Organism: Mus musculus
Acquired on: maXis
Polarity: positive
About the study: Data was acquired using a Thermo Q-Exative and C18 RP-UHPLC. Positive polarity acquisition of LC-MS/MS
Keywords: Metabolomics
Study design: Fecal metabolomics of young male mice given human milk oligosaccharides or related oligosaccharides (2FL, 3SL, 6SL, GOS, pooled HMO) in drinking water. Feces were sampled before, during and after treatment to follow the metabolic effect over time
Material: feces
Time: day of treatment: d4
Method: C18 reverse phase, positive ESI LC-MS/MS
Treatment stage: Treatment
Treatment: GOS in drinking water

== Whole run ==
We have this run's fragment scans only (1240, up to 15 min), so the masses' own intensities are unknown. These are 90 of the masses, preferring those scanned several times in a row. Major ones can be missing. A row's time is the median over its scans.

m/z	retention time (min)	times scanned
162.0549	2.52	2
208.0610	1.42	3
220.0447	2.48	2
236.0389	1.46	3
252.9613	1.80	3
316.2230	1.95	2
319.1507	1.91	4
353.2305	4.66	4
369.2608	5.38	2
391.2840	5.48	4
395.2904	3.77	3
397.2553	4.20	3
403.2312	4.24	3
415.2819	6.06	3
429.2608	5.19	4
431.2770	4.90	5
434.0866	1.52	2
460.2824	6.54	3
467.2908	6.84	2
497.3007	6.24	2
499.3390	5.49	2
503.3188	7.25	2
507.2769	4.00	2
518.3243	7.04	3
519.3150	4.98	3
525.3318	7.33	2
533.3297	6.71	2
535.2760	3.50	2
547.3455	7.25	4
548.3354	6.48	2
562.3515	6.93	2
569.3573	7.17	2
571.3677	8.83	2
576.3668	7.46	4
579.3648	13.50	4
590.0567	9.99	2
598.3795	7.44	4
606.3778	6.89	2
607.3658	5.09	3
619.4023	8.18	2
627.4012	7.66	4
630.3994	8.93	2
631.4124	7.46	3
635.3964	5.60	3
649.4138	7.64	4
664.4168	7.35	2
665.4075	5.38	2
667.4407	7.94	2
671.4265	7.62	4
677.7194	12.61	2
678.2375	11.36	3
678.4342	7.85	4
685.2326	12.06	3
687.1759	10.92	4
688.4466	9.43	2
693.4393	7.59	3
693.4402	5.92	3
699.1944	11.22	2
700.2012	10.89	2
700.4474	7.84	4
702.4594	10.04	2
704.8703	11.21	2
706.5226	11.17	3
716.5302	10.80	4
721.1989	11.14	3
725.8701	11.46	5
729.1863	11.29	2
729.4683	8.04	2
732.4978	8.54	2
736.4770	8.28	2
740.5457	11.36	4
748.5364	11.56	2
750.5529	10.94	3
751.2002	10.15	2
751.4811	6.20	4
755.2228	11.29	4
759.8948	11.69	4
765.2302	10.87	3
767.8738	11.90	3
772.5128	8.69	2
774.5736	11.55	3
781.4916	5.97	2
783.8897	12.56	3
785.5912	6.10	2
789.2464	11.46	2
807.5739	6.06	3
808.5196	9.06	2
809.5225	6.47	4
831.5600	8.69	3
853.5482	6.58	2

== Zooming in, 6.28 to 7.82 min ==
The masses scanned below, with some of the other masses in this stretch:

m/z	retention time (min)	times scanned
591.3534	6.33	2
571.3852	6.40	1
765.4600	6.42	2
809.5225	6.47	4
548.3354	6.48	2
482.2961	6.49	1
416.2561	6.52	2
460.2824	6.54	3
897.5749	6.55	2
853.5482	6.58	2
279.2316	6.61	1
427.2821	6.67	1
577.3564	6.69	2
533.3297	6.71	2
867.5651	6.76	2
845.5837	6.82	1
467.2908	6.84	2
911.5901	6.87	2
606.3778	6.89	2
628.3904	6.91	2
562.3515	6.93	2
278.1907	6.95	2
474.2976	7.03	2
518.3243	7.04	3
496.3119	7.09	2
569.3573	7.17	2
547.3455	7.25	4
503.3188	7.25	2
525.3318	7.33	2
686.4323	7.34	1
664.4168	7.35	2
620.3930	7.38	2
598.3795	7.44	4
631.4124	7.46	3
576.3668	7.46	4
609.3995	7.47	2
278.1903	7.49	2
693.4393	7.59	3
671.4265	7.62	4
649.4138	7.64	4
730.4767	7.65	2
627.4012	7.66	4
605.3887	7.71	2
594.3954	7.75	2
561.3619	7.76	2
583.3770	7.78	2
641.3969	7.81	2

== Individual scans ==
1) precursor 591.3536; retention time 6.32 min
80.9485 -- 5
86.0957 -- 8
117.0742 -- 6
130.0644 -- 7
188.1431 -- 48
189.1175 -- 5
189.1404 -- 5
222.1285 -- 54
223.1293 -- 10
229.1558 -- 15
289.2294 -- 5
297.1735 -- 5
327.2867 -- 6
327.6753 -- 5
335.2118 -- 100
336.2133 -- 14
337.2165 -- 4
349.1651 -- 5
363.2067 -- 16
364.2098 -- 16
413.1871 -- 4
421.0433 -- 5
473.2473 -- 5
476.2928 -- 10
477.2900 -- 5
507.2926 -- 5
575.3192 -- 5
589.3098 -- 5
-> Tentative composition C34H47N4O5+. Estimated probability 0.63.
Peaks: m/z 86.0957 C5H12N+; m/z 130.0644 C9H8N+; m/z 188.1431 C13H18N+; m/z 222.1285 C16H16N+; m/z 229.1558 C14H19N3+•; m/z 335.2118 C22H27N2O+; m/z 349.1651 C20H21N4O2+; m/z 363.2067 C23H27N2O2+; m/z 364.2098 C20H30NO5+; m/z 477.2900 C33H37N2O+; m/z 507.2926 C29H39N4O4+ (loss of C5H8O); m/z 575.3192 C33H43N4O5+ (loss of CH4)

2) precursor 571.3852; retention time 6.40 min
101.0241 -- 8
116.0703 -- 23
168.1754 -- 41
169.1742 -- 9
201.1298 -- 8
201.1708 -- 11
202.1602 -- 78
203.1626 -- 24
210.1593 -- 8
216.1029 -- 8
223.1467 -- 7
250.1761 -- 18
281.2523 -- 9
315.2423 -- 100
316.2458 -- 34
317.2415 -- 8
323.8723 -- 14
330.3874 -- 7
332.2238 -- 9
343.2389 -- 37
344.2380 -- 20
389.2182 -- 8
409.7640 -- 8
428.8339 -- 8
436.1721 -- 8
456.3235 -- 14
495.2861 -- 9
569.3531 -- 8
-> By mass alone: 168.1754 C11H22N+, 116.0703 C5H10NO2+.

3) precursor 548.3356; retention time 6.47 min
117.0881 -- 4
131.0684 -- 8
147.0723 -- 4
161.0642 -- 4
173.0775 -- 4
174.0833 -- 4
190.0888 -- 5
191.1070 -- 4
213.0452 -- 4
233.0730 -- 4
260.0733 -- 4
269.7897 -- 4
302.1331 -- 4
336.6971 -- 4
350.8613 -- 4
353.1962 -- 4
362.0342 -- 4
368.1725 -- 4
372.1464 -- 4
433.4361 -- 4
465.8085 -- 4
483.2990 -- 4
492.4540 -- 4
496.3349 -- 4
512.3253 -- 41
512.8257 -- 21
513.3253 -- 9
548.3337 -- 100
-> Tentative composition C27H51NO8P+.

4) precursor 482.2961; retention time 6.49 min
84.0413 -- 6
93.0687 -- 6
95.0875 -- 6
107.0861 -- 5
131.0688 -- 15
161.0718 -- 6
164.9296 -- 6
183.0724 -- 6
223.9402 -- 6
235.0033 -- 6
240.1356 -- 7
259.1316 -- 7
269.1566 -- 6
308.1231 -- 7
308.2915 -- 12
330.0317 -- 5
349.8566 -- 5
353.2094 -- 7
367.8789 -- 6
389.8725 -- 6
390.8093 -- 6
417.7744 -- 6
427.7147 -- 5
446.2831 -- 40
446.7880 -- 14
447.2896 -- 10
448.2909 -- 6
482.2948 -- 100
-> By mass alone: 107.0861 C8H11+.

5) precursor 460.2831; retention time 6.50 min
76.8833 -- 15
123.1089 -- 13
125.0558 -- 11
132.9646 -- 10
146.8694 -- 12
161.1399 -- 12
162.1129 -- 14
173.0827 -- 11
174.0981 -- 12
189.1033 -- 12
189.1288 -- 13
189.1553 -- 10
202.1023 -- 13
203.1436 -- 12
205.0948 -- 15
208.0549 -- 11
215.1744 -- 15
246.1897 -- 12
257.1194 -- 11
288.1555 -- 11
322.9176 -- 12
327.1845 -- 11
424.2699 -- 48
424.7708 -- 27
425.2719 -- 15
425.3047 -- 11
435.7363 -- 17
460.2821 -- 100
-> By mass alone: 162.1129 C7H16NO3+, 161.1399 C6H17N4O+.

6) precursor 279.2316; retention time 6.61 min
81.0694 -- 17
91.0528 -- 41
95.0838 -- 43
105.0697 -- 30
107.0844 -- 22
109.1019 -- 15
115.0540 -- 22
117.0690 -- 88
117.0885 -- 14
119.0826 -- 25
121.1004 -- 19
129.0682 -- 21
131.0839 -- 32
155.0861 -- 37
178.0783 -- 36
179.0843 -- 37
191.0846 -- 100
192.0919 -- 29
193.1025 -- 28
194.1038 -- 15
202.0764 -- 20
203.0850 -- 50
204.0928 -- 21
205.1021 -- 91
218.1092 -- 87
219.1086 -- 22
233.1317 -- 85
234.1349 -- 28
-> Composition C18H31O2+; not identified further. This scan alone may not settle the call. Some main peaks are unassigned, so the spectrum may be mixed.

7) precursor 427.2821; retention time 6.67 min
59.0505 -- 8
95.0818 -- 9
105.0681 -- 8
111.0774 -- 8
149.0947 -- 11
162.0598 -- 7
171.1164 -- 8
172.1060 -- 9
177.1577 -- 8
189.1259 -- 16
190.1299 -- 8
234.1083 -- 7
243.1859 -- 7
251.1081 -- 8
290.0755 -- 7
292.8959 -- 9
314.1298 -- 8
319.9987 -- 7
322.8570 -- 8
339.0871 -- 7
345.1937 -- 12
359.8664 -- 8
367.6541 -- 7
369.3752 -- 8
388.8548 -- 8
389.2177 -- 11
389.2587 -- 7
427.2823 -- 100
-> Composition C25H40NaO4+; not identified further. Another ion of the same compound would help confirm this.

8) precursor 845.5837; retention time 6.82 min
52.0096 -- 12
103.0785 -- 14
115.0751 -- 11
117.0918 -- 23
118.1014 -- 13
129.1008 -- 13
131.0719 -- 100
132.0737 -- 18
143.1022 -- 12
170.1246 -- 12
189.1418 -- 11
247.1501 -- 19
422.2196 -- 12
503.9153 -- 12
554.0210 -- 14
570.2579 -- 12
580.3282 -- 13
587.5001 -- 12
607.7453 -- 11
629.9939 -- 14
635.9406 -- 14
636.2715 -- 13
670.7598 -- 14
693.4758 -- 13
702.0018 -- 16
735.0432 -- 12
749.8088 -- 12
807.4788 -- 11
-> By mass alone: 117.0918 C6H13O2+.

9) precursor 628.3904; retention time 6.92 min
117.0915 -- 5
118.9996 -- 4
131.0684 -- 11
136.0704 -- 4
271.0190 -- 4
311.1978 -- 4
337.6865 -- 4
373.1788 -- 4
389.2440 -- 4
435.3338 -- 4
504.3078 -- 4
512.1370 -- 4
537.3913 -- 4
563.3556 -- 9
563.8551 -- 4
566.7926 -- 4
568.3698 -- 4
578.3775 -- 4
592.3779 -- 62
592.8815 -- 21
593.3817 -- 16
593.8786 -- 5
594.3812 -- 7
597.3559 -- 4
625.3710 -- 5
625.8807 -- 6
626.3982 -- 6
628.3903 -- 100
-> By mass alone: 117.0915 C6H13O2+.

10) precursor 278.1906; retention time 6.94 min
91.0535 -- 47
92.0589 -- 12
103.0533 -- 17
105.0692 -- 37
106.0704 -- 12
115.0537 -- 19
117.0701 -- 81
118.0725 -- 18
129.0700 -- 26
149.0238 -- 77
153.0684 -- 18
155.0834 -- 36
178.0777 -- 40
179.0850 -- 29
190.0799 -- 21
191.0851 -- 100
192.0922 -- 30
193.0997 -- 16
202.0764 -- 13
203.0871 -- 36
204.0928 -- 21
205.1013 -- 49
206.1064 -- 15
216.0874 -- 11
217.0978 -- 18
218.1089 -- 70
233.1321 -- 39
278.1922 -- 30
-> Composition C20H24N+; not identified further. Estimated probability 1.00. Likely class: Dibenzocycloheptenes.
Peaks: m/z 91.0535 C7H7+ (loss of C13H17N); m/z 103.0533 C8H7+ (loss of C12H17N); m/z 105.0692 C8H9+ (loss of C12H15N); m/z 115.0537 C9H7+ (loss of C11H17N); m/z 117.0701 C9H9+ (loss of C11H15N); m/z 129.0700 C10H9+ (loss of C10H15N); m/z 153.0684 C12H9+ (loss of C8H15N); m/z 178.0777 C14H10+•; m/z 179.0850 C14H11+ (loss of C6H13N); m/z 191.0851 C15H11+ (loss of C5H13N); m/z 192.0922 C15H12+•; m/z 193.0997 C15H13+ (loss of C5H11N); m/z 204.0928 C16H12+•; m/z 205.1013 C16H13+ (loss of C4H11N); m/z 218.1089 C17H14+•; m/z 233.1321 C18H17+ (loss of C2H7N); m/z 278.1922 C20H24N+ (precursor)

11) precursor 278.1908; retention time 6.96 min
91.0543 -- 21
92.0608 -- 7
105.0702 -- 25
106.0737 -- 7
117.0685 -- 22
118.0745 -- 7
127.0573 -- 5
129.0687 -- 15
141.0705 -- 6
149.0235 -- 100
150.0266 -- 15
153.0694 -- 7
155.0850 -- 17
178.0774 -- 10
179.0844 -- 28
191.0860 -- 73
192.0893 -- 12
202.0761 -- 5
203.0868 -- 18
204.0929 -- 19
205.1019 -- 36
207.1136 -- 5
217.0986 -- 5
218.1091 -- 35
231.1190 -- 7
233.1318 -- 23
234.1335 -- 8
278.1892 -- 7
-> Composition C20H24N+; not identified further. Estimated probability 1.00. Likely class: Dibenzocycloheptenes.
Peaks: m/z 91.0543 C7H7+ (loss of C13H17N); m/z 105.0702 C8H9+ (loss of C12H15N); m/z 117.0685 C9H9+ (loss of C11H15N); m/z 129.0687 C10H9+ (loss of C10H15N); m/z 141.0705 C11H9+ (loss of C9H15N); m/z 153.0694 C12H9+ (loss of C8H15N); m/z 155.0850 C12H11+ (loss of C8H13N); m/z 179.0844 C14H11+ (loss of C6H13N); m/z 191.0860 C15H11+ (loss of C5H13N); m/z 204.0929 C16H12+•; m/z 205.1019 C16H13+ (loss of C4H11N); m/z 218.1091 C17H14+•; m/z 233.1318 C18H17+ (loss of C2H7N); m/z 278.1892 C20H24N+ (precursor)

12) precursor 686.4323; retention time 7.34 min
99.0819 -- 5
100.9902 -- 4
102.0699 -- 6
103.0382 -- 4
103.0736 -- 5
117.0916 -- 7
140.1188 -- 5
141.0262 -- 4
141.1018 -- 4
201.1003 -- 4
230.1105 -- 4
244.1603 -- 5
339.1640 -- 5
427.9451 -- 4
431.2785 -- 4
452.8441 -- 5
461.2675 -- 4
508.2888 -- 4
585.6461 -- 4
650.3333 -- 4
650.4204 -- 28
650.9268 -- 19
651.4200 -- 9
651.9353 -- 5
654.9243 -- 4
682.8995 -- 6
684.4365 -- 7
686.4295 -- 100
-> By mass alone: 117.0916 C6H13O2+, 103.0382 C4H7O3+.

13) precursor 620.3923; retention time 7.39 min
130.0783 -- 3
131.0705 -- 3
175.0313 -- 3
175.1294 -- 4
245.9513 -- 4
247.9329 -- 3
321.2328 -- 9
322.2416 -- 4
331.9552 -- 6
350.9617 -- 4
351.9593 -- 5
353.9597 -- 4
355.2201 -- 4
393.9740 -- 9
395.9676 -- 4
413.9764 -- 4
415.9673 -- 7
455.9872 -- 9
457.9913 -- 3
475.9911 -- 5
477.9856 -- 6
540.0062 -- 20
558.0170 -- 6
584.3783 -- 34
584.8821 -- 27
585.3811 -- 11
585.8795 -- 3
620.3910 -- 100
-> By mass alone: 131.0705 C6H11O3+.

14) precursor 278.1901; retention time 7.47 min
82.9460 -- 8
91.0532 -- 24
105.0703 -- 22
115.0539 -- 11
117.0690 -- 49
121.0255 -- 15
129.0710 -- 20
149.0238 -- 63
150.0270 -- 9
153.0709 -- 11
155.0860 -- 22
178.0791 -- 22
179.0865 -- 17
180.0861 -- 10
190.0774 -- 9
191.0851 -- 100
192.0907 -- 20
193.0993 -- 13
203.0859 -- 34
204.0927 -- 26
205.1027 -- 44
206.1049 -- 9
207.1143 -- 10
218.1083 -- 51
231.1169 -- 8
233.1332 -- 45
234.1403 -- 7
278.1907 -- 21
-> Composition C20H24N+; not identified further. Estimated probability 1.00. Likely class: Dibenzocycloheptenes.
Peaks: m/z 91.0532 C7H7+ (loss of C13H17N); m/z 105.0703 C8H9+ (loss of C12H15N); m/z 115.0539 C9H7+ (loss of C11H17N); m/z 117.0690 C9H9+ (loss of C11H15N); m/z 155.0860 C12H11+ (loss of C8H13N); m/z 191.0851 C15H11+ (loss of C5H13N); m/z 204.0927 C16H12+•; m/z 218.1083 C17H14+•; m/z 233.1332 C18H17+ (loss of C2H7N); m/z 278.1907 C20H24N+ (precursor)

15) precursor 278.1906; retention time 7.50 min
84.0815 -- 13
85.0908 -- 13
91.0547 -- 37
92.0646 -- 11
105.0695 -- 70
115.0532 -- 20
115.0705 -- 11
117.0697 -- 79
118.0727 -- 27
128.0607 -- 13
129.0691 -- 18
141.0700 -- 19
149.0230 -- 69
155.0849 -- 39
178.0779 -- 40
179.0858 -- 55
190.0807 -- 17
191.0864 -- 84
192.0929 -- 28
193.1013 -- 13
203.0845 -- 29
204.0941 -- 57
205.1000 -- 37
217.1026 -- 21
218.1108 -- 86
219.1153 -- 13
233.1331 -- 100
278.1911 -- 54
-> Composition C20H24N+; not identified further. Estimated probability 1.00. Likely class: Dibenzocycloheptenes.
Peaks: m/z 84.0815 C5H10N+ (loss of C15H14); m/z 91.0547 C7H7+ (loss of C13H17N); m/z 105.0695 C8H9+ (loss of C12H15N); m/z 115.0532 C9H7+ (loss of C11H17N); m/z 117.0697 C9H9+ (loss of C11H15N); m/z 128.0607 C10H8+•; m/z 129.0691 C10H9+ (loss of C10H15N); m/z 141.0700 C11H9+ (loss of C9H15N); m/z 155.0849 C12H11+ (loss of C8H13N); m/z 178.0779 C14H10+•; m/z 179.0858 C14H11+ (loss of C6H13N); m/z 192.0929 C15H12+•; m/z 193.1013 C15H13+ (loss of C5H11N); m/z 204.0941 C16H12+•; m/z 205.1000 C16H13+ (loss of C4H11N); m/z 233.1331 C18H17+ (loss of C2H7N); m/z 278.1911 C20H24N+ (precursor)

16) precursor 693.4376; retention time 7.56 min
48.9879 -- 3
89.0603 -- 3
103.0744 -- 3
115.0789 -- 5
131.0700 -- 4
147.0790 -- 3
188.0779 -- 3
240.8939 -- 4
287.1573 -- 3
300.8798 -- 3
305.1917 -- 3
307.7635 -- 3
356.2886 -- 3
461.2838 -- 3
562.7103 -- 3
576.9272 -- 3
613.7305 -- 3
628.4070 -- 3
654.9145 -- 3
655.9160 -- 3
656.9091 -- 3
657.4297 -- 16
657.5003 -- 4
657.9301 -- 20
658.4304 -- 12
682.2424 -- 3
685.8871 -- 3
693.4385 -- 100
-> By mass alone: 89.0603 C4H9O2+. Commonly read as 89.0603 (polyethylene glycol unit), though other structures fit.

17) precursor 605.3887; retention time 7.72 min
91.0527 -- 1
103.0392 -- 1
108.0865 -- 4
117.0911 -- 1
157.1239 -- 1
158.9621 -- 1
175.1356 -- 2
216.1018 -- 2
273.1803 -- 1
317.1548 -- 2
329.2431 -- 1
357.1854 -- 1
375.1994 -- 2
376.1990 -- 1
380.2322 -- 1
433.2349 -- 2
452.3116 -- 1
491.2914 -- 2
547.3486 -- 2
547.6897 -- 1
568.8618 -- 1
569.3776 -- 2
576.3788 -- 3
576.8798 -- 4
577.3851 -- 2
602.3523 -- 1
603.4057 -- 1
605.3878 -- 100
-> By mass alone: 117.0911 C6H13O2+, 103.0392 C4H7O3+.

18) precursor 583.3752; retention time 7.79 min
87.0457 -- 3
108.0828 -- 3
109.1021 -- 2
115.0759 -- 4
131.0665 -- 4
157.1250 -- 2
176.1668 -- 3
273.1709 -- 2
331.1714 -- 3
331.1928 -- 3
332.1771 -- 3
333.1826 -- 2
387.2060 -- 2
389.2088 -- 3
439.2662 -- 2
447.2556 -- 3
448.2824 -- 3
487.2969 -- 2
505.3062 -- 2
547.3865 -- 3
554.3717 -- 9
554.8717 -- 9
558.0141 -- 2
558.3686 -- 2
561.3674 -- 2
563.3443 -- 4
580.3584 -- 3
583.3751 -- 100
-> By mass alone: 115.0759 C6H11O2+.

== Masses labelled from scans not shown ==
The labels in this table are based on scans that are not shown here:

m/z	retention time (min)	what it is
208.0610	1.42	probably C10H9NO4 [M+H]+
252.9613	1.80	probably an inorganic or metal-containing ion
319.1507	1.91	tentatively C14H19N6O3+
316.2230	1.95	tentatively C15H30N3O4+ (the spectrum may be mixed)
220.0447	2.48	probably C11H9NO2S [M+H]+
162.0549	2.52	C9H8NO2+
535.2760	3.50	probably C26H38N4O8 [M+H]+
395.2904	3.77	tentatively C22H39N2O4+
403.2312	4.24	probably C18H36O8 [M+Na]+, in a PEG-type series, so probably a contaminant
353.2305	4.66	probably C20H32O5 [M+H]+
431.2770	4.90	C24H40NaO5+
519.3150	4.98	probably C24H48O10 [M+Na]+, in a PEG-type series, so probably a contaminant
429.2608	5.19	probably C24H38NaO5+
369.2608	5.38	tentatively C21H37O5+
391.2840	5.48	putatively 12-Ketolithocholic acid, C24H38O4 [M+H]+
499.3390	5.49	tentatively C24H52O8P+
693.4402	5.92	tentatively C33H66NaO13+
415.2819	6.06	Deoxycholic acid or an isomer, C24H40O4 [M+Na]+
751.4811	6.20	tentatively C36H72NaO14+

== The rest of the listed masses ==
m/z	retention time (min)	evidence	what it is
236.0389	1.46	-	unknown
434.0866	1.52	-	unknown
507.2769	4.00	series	probably a PEG-type polymer or detergent, one of a series 44.026 Da apart in neutral mass
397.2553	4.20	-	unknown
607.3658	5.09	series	probably a PEG-type polymer or detergent, one of a series 44.026 Da apart in neutral mass
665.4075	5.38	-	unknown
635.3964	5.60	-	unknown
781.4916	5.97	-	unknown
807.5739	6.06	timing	probably [2M+Na]+ of the molecule that gives 415.2819 (Deoxycholic acid or an isomer)
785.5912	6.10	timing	probably [2M+H]+ of the molecule that gives 415.2819 (Deoxycholic acid or an isomer)
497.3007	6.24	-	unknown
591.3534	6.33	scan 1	tentatively C34H47N4O5+
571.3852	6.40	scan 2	unknown
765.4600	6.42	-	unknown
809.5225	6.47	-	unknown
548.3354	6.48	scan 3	tentatively C27H51NO8P+, in a PEG-type series, so probably a contaminant
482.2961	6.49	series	probably a PEG-type polymer or detergent, one of a series 44.026 Da apart in neutral mass
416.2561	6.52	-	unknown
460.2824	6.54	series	probably a PEG-type polymer or detergent, one of a series 44.026 Da apart in neutral mass
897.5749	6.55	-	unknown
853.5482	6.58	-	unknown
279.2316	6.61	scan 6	probably C18H31O2+ (the spectrum may be mixed)
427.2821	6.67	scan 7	probably C25H40NaO4+
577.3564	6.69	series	probably a PEG-type polymer or detergent, one of a series 44.026 Da apart in neutral mass
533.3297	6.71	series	probably a PEG-type polymer or detergent, one of a series 44.026 Da apart in neutral mass
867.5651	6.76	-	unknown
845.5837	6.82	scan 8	unknown
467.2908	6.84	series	probably a PEG-type polymer or detergent, one of a series 44.026 Da apart in neutral mass
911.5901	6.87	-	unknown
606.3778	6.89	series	probably a PEG-type polymer or detergent, one of a series 44.026 Da apart in neutral mass
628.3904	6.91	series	probably a PEG-type polymer or detergent, one of a series 44.026 Da apart in neutral mass
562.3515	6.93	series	probably a PEG-type polymer or detergent, one of a series 44.026 Da apart in neutral mass
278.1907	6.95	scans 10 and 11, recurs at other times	C20H24N+ (perhaps background, or a peak's tail)
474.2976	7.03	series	probably a PEG-type polymer or detergent, one of a series 44.026 Da apart in neutral mass
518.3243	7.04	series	probably a PEG-type polymer or detergent, one of a series 44.026 Da apart in neutral mass
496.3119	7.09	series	probably a PEG-type polymer or detergent, one of a series 44.026 Da apart in neutral mass
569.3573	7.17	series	probably a PEG-type polymer or detergent, one of a series 44.026 Da apart in neutral mass
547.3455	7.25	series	probably a PEG-type polymer or detergent, one of a series 44.026 Da apart in neutral mass
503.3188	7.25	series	probably a PEG-type polymer or detergent, one of a series 44.026 Da apart in neutral mass
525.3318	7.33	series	probably a PEG-type polymer or detergent, one of a series 44.026 Da apart in neutral mass
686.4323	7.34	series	probably a PEG-type polymer or detergent, one of a series 44.026 Da apart in neutral mass
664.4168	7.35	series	probably a PEG-type polymer or detergent, one of a series 44.026 Da apart in neutral mass
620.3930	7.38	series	probably a PEG-type polymer or detergent, one of a series 44.026 Da apart in neutral mass
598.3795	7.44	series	probably a PEG-type polymer or detergent, one of a series 44.026 Da apart in neutral mass
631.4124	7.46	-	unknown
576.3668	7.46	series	probably a PEG-type polymer or detergent, one of a series 44.026 Da apart in neutral mass
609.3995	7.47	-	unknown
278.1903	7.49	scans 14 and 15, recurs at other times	C20H24N+ (perhaps background, or a peak's tail)
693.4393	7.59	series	probably a PEG-type polymer or detergent, one of a series 44.026 Da apart in neutral mass
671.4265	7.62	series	probably a PEG-type polymer or detergent, one of a series 44.026 Da apart in neutral mass
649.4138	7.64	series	probably a PEG-type polymer or detergent, one of a series 44.026 Da apart in neutral mass
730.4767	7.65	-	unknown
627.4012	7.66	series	probably a PEG-type polymer or detergent, one of a series 44.026 Da apart in neutral mass
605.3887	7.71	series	probably a PEG-type polymer or detergent, one of a series 44.026 Da apart in neutral mass
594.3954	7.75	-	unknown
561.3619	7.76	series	probably a PEG-type polymer or detergent, one of a series 44.026 Da apart in neutral mass
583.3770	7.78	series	probably a PEG-type polymer or detergent, one of a series 44.026 Da apart in neutral mass
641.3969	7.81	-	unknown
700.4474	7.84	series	probably a PEG-type polymer or detergent, one of a series 44.026 Da apart in neutral mass
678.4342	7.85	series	probably a PEG-type polymer or detergent, one of a series 44.026 Da apart in neutral mass
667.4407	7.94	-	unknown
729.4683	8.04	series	probably a PEG-type polymer or detergent, one of a series 44.026 Da apart in neutral mass
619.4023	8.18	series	probably a PEG-type polymer or detergent, one of a series 44.026 Da apart in neutral mass
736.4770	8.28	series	probably a PEG-type polymer or detergent, one of a series 44.026 Da apart in neutral mass
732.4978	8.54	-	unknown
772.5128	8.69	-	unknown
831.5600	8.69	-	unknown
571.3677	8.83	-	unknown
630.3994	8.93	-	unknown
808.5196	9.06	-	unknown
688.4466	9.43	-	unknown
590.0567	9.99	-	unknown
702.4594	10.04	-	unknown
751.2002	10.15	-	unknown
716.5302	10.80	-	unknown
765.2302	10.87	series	probably a PEG-type polymer or detergent, one of a series 44.026 Da apart in neutral mass
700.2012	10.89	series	probably a PEG-type polymer or detergent, one of a series 44.026 Da apart in neutral mass
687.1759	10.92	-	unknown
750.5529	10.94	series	probably a PEG-type polymer or detergent, one of a series 44.026 Da apart in neutral mass
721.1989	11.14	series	probably a PEG-type polymer or detergent, one of a series 44.026 Da apart in neutral mass
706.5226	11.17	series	probably a PEG-type polymer or detergent, one of a series 44.026 Da apart in neutral mass
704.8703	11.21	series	probably a PEG-type polymer or detergent, one of a series 44.026 Da apart in neutral mass
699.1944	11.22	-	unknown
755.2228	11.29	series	probably a PEG-type polymer or detergent, one of a series 44.026 Da apart in neutral mass
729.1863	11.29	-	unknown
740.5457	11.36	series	probably a PEG-type polymer or detergent, one of a series 44.026 Da apart in neutral mass
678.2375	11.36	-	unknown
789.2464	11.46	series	probably a PEG-type polymer or detergent, one of a series 44.026 Da apart in neutral mass
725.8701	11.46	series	probably a PEG-type polymer or detergent, one of a series 44.026 Da apart in neutral mass
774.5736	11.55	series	probably a PEG-type polymer or detergent, one of a series 44.026 Da apart in neutral mass
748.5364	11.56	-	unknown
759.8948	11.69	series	probably a PEG-type polymer or detergent, one of a series 44.026 Da apart in neutral mass
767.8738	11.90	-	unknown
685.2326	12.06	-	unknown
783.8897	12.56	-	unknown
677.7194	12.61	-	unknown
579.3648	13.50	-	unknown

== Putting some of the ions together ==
- At 6.06 min, 3 masses probably come from one molecule, Deoxycholic acid or an isomer (C24H40O4): 415.2819 [M+Na]+, 785.5912 [2M+H]+ and 807.5739 [2M+Na]+.